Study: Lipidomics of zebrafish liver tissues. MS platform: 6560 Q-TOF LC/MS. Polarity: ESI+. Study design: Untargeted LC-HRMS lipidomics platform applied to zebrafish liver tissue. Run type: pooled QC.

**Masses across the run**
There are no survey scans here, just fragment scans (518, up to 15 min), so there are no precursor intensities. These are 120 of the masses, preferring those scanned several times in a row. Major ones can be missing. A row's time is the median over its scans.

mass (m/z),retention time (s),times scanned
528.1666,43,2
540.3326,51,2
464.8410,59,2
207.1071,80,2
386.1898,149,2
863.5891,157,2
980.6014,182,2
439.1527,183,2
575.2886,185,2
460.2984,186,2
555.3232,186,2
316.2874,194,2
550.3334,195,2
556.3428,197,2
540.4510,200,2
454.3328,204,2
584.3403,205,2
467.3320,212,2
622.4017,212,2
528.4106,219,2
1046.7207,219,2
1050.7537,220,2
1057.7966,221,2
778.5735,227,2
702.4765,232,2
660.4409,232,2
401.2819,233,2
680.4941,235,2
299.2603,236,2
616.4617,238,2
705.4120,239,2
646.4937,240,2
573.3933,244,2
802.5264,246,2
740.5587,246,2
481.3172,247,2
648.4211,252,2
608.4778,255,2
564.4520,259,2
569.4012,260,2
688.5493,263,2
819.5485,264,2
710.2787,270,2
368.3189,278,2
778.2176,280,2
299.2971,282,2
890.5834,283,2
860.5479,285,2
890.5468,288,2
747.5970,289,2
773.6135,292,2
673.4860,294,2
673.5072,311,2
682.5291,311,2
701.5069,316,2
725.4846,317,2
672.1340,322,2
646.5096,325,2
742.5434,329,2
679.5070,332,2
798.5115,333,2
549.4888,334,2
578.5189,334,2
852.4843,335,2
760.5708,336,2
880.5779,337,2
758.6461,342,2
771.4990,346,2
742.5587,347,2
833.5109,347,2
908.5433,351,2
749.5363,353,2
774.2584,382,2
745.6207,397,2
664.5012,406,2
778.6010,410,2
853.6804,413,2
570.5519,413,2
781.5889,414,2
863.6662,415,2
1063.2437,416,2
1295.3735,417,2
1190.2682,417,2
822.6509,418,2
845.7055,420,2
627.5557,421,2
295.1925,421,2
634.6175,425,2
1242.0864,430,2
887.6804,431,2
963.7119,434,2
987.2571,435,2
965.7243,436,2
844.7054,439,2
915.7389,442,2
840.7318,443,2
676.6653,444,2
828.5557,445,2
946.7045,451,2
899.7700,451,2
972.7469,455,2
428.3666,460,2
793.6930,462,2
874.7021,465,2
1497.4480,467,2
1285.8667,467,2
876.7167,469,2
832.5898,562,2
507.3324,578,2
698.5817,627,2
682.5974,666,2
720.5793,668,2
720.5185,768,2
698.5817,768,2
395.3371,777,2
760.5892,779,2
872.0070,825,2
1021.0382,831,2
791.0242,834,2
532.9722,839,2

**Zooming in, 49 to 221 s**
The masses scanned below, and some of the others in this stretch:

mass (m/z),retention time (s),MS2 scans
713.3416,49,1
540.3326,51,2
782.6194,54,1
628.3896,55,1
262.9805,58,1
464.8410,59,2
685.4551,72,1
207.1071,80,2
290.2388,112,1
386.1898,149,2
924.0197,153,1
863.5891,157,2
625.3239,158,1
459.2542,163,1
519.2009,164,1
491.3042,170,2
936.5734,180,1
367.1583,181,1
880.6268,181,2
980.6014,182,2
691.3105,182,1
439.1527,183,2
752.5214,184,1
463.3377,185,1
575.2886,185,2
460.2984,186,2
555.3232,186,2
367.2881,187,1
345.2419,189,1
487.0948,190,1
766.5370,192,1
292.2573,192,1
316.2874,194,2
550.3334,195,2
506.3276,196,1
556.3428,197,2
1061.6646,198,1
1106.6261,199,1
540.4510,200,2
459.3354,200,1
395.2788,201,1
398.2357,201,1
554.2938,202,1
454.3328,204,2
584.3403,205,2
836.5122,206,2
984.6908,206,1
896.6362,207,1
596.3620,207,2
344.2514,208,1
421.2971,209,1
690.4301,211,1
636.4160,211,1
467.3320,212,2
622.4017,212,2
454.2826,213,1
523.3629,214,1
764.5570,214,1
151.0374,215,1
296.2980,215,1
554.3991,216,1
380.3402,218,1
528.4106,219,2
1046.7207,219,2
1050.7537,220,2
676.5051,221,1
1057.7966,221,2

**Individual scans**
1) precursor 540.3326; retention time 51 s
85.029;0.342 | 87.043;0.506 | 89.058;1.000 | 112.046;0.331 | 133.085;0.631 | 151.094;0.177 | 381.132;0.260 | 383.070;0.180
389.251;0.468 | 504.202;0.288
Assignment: By mass alone: 85.029 C4H5O2+. Formula: undetermined. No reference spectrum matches.

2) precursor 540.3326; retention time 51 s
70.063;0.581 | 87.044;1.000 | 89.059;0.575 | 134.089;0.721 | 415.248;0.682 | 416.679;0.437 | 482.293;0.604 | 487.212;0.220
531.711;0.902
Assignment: By mass alone: 89.059 C4H9O2+, 87.044 C4H7O2+. Often a marker: 89.059 (polyethylene glycol unit); isomers are possible. Formula: undetermined. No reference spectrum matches.

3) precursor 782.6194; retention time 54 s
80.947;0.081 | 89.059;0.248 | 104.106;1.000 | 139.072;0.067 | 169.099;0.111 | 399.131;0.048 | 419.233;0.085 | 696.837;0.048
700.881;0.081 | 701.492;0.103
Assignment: By mass alone: 104.106 C5H14NO+, 89.059 C4H9O2+. Often a marker: 104.106 (choline), 89.059 (polyethylene glycol unit); isomers are possible. Formula: undetermined. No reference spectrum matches.

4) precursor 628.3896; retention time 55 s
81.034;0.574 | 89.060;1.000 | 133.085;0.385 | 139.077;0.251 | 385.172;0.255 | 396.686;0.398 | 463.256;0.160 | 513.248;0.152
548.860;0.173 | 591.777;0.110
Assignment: By mass alone: 89.060 C4H9O2+, 81.034 C5H5O+. Often a marker: 89.060 (polyethylene glycol unit); isomers are possible. Formula: undetermined. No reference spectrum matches.

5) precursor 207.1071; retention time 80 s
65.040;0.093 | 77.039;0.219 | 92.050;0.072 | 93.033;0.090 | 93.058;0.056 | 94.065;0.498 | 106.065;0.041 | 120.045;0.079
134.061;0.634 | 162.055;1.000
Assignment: Formula: undetermined. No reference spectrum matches.

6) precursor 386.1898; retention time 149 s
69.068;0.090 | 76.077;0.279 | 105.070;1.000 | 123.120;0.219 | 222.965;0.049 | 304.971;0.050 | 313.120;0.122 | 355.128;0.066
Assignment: By mass alone: 105.070 C8H9+, 76.077 C3H10NO+. Tentative formulas, best first: C24H24N3O2+ 0.37. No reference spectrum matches.

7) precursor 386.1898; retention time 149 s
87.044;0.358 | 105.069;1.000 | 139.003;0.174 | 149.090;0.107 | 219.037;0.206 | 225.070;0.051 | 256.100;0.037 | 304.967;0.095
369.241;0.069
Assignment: By mass alone: 105.069 C8H9+, 87.044 C4H7O2+. Formula: undetermined. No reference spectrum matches.

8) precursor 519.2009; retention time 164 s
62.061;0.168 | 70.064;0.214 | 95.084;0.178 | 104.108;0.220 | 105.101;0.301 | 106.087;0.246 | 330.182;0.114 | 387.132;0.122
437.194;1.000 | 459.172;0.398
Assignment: By mass alone: 106.087 C4H12NO2+, 105.101 C4H13N2O+, 104.108 C5H14NO+, 70.064 C4H8N+. Often a marker: 104.108 (choline), 70.064 (proline immonium); isomers are possible. Formula: undetermined. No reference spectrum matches.

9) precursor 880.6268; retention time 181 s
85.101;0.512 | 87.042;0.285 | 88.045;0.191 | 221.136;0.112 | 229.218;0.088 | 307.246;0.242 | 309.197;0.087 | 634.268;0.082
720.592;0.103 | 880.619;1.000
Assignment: By mass alone: 85.101 C6H13+. Formula: undetermined. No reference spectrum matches.

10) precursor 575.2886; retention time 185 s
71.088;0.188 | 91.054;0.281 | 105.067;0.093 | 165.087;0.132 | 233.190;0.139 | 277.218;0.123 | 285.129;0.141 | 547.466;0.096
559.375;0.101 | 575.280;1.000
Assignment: By mass alone: 91.054 C7H7+. Often a marker: 91.054 (benzyl or tropylium); isomers are possible. Formula: undetermined. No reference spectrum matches.

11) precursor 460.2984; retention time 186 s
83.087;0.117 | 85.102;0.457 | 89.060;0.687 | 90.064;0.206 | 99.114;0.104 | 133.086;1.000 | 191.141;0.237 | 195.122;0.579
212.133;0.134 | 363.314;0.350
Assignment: [M+NH4]+ of C20H42O8S; probably CCCCCCCCCCCCOCCOCCOCCOCCOS(=O)(=O)O or a near isomer. Likely class: Organic sulfuric acids and derivatives.
Peaks: 195.122 C8H19O5+ | 133.086 C6H13O3+ | 89.060 C4H9O2+ | 85.102 C6H13+

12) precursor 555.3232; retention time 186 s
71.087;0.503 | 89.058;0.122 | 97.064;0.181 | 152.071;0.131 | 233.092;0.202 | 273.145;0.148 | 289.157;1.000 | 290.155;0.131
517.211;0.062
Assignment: Ion formula C24H54NaO8P2+; adduct and structure open.

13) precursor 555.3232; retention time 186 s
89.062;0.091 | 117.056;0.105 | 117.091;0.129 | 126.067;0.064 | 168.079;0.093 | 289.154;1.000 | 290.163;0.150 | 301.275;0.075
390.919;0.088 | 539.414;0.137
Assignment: Ion formula C24H54NaO8P2+; adduct and structure open. This ion alone may not settle the call.
Peaks: 301.275 C18H37O3+ | 117.091 C6H13O2+

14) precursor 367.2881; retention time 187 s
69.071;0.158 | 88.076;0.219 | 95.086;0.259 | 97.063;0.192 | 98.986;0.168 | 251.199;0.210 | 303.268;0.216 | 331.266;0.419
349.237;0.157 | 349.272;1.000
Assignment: Ion formula C22H39O4+; adduct and structure open.
Peaks: 349.272 C22H37O3+ | 303.268 C21H35O+ | 251.199 C16H27O2+ | 95.086 C7H11+
Possible structures for C22H38O4 [M+H]+ (probability): 0.06 3-(1-hydroxytetradecylidene)-6-propyloxane-2,4-dione, CCCCCCCCCCCCCC(O)=C1C(=O)CC(CCC)OC1=O | 0.05 13,14-dimethyl-12,15-dioxoicos-13-enoic acid, CCCCCC(=O)C(C)=C(C)C(=O)CCCCCCCCCCC(=O)O | 0.89 not listed

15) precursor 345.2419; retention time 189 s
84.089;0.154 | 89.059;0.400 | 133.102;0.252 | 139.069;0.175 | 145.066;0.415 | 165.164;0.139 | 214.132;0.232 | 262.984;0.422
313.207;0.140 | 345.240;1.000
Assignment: By mass alone: 165.164 C12H21+, 133.102 C10H13+, 89.059 C4H9O2+. Often a marker: 89.059 (polyethylene glycol unit); isomers are possible. Formula: undetermined. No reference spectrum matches.

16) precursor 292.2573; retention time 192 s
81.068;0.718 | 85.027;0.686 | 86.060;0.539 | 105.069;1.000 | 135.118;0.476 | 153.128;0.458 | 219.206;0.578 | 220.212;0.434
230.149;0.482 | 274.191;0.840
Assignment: By mass alone: 86.060 C4H8NO+. Formula: undetermined. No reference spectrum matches.

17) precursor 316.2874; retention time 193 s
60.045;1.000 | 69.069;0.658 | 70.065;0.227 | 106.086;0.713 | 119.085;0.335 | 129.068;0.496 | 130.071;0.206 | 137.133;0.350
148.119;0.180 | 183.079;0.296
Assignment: Ion formula C18H38NO3+; adduct and structure open.
Peaks: 137.133 C10H17+ | 119.085 C9H11+ | 106.086 C4H12NO2+ | 70.065 C4H8N+ | 69.069 C5H9+ | 60.045 C2H6NO+

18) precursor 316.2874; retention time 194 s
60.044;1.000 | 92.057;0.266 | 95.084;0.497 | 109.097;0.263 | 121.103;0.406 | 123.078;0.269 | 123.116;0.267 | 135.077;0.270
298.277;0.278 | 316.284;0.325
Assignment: Likely formula C18H37NO3 ([M+H]+, ion C18H38NO3+).

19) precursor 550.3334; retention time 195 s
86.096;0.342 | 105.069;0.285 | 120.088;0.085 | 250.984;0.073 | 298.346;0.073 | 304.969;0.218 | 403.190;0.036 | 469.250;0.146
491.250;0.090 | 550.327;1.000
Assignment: Tentative composition C30H49NO6P+. This ion alone may not settle the call.
Peaks: 550.327 C30H49NO6P+ precursor | 469.250 C28H38O4P+ | 403.190 C22H30NO4P+• | 298.346 C20H44N+ | 105.069 C8H9+ | 86.096 C5H12N+

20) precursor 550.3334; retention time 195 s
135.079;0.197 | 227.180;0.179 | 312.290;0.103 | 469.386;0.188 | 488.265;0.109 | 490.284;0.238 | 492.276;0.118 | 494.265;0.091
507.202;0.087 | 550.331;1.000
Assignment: Tentative composition C30H49NO6P+. This ion alone may not settle the call.
Peaks: 550.331 C30H49NO6P+ precursor | 494.265 C26H41NO6P+ | 490.284 C28H43O5P+• | 488.265 C28H41O5P+• | 312.290 C19H38NO2+ | 227.180 C17H23+

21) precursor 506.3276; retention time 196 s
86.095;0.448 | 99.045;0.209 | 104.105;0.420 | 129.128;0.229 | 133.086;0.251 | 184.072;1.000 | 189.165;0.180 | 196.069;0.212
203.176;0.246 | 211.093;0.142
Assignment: Tentatively the lipid LPC 17:2 (C25H48NO7P, [M+H]+).
Peaks: 184.072 C5H15NO4P+ | 129.128 C8H17O+ | 99.045 C5H7O2+

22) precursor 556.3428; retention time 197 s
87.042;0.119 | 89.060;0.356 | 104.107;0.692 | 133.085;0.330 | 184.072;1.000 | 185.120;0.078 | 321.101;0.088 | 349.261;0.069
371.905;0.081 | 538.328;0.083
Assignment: Fragments are those of a lysophosphatidylcholine. Mass fits LPC 21:5, C29H50NO7P, as [M+H]+.
Peaks: 538.328 C29H49NO6P+ | 184.072 C5H15NO4P+ | 104.107 C5H14NO+

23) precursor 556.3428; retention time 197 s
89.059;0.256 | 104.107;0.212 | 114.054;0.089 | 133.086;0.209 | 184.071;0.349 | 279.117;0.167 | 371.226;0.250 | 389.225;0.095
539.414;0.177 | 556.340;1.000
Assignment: By mass alone: 104.107 C5H14NO+, 89.059 C4H9O2+. Often a marker: 104.107 (choline), 89.059 (polyethylene glycol unit); isomers are possible. Formula: undetermined. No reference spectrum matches.

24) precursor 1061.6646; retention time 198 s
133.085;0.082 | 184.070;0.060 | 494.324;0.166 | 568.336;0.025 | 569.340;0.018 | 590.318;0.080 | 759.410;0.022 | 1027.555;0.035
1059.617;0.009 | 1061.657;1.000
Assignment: Tentatively the lipid LPC 18:2 (C26H50NO7P, [2M+Na]+). This ion alone may not settle the call.

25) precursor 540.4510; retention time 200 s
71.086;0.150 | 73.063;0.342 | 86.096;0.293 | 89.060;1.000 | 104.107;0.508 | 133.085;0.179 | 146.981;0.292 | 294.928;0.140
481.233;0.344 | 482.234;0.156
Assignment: Tentative composition C28H62NO8+. This scan alone may not settle the call.
Peaks: 71.086 C5H11+

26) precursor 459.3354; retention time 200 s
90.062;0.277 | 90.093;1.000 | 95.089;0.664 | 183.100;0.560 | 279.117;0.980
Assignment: Tentative composition C23H48NaO7+. This ion alone may not settle the call.

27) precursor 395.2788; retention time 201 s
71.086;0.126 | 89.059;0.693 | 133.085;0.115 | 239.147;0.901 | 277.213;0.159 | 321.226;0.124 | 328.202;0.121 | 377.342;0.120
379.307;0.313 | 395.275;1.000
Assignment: By mass alone: 89.059 C4H9O2+, 71.086 C5H11+. Often a marker: 89.059 (polyethylene glycol unit); isomers are possible. Formula: undetermined. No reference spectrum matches.

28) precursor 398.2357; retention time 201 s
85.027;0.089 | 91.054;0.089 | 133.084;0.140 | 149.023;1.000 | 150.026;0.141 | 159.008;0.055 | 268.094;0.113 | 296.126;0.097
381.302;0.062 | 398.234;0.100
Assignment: Ion formula C24H32NO4+; adduct and structure open. Likely class: Benzene and substituted derivatives.
Peaks: 398.234 C24H32NO4+ precursor | 149.023 C8H5O3+ | 91.054 C7H7+ | 85.027 C4H5O2+

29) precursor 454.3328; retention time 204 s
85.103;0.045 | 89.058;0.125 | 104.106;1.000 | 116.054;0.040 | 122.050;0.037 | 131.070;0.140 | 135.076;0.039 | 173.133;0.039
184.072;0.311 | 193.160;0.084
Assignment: Tentatively the lipid LPC O-14:0 (C22H48NO6P, [M+H]+).
Peaks: 184.072 C5H15NO4P+ | 131.070 C6H11O3+ | 104.106 C5H14NO+

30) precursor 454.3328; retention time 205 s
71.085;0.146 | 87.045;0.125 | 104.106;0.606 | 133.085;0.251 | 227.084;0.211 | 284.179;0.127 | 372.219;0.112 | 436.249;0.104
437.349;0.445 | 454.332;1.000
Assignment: Tentatively the lipid LPC O-14:0 (C22H48NO6P, [M+H]+). This scan alone may not settle the call.
Peaks: 454.332 C22H49NO6P+ precursor | 227.084 C11H16O3P+ | 104.106 C5H14NO+ | 87.045 C4H7O2+ | 71.085 C5H11+

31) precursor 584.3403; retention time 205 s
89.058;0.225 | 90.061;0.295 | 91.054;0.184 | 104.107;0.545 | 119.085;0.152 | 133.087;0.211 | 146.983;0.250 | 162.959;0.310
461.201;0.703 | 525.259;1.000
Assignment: Tentative composition C28H52NNaO8P+. This ion alone may not settle the call.
Peaks: 525.259 C25H43NaO8P+ | 119.085 C9H11+ | 104.107 C5H14NO+ | 91.054 C7H7+

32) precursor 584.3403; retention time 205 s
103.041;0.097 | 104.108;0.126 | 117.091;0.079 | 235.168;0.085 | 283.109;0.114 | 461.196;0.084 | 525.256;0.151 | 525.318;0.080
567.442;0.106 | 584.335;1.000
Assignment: By mass alone: 104.108 C5H14NO+. Often a marker: 104.108 (choline); isomers are possible. Formula: undetermined. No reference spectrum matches.

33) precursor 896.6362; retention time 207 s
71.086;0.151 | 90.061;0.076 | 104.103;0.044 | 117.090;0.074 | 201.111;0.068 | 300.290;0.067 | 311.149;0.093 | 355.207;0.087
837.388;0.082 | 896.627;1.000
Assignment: By mass alone: 71.086 C5H11+. Formula: undetermined. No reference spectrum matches.

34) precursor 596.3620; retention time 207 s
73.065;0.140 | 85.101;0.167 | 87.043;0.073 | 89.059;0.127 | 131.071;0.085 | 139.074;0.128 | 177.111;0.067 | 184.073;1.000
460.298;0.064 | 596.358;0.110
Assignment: By mass alone: 131.071 C6H11O3+, 89.059 C4H9O2+, 87.043 C4H7O2+, 85.101 C6H13+. Formula: undetermined. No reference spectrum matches.

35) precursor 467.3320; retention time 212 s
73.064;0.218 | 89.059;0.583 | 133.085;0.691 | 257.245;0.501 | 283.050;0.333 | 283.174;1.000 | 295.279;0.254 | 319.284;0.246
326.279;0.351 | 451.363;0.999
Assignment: By mass alone: 89.059 C4H9O2+. Often a marker: 89.059 (polyethylene glycol unit); isomers are possible. Formula: undetermined. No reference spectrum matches.

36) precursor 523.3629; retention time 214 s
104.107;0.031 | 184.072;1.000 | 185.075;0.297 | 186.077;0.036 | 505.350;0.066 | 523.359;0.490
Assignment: Ion formula C26H53NO7P+; adduct and structure open. Likely class: Glycerophospholipids. The selected precursor is its M+1 isotope peak.

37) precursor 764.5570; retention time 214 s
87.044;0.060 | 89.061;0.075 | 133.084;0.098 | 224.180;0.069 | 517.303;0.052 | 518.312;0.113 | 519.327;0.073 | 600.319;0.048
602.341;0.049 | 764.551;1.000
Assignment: By mass alone: 89.061 C4H9O2+, 87.044 C4H7O2+. Often a marker: 89.061 (polyethylene glycol unit); isomers are possible. Formula: undetermined. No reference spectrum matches.

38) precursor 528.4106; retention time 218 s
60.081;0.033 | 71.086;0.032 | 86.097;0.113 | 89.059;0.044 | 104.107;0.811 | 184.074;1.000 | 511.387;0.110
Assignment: By mass alone: 104.107 C5H14NO+, 86.097 C5H12N+. Often a marker: 104.107 (choline); isomers are possible. Formula: undetermined. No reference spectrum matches.

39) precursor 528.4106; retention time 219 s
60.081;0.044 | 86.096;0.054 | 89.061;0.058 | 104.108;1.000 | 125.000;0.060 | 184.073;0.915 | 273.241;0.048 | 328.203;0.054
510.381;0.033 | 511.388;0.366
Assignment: By mass alone: 104.108 C5H14NO+, 89.061 C4H9O2+, 86.096 C5H12N+. Often a marker: 104.108 (choline); isomers are possible. Formula: undetermined. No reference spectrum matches.

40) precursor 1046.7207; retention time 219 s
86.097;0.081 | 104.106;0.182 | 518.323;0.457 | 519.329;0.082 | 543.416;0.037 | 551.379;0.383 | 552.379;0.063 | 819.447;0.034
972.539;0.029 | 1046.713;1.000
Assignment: By mass alone: 104.106 C5H14NO+, 86.097 C5H12N+. Often a marker: 104.106 (choline), 86.097 (leucine or isoleucine immonium); isomers are possible. Formula: undetermined. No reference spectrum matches.

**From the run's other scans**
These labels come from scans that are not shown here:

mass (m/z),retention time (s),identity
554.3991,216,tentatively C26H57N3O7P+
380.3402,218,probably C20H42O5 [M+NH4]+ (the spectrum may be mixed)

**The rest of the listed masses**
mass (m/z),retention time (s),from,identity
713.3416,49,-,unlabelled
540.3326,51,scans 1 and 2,unlabelled
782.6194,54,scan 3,unlabelled
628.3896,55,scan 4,unlabelled
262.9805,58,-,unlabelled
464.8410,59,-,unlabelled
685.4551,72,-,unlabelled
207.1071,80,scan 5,unlabelled
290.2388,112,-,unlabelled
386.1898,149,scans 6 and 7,unlabelled
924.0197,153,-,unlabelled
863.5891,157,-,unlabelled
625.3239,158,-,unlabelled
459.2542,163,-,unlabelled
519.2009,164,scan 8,unlabelled
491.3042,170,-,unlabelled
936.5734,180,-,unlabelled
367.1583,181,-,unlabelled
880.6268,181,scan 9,unlabelled
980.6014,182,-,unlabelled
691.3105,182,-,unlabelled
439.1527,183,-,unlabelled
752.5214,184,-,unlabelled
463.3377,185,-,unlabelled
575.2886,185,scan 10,unlabelled
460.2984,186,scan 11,"likely CCCCCCCCCCCCOCCOCCOCCOCCOS(=O)(=O)O or an isomer, C20H42O8S [M+NH4]+, usually a lab contaminant"
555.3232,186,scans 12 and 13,probably C24H54NaO8P2+
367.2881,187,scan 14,C22H39O4+
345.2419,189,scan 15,unlabelled
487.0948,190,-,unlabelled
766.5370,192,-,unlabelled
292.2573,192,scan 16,unlabelled
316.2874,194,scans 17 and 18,probably C18H37NO3 [M+H]+
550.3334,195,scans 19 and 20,tentatively C30H49NO6P+
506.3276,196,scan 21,"tentatively LPC 17:2, C25H48NO7P [M+H]+"
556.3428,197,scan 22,"LPC 21:5, C29H50NO7P [M+H]+"
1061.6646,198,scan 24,"tentatively LPC 18:2, C26H50NO7P [2M+Na]+"
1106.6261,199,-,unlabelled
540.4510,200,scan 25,tentatively C28H62NO8+
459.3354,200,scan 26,tentatively C23H48NaO7+
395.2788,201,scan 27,unlabelled
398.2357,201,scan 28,C24H32NO4+
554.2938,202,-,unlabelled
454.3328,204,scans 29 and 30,"tentatively LPC O-14:0, C22H48NO6P [M+H]+"
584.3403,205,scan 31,tentatively C28H52NNaO8P+
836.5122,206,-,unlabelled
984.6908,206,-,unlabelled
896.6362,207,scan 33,unlabelled
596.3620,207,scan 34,unlabelled
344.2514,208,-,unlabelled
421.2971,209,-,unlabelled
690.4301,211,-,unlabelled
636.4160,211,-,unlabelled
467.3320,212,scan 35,unlabelled
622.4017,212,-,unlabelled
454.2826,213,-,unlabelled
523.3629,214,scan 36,perhaps an isotope peak of C26H53NO7P+
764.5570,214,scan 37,unlabelled
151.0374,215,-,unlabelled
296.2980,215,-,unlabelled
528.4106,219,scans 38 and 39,unlabelled
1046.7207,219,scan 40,unlabelled
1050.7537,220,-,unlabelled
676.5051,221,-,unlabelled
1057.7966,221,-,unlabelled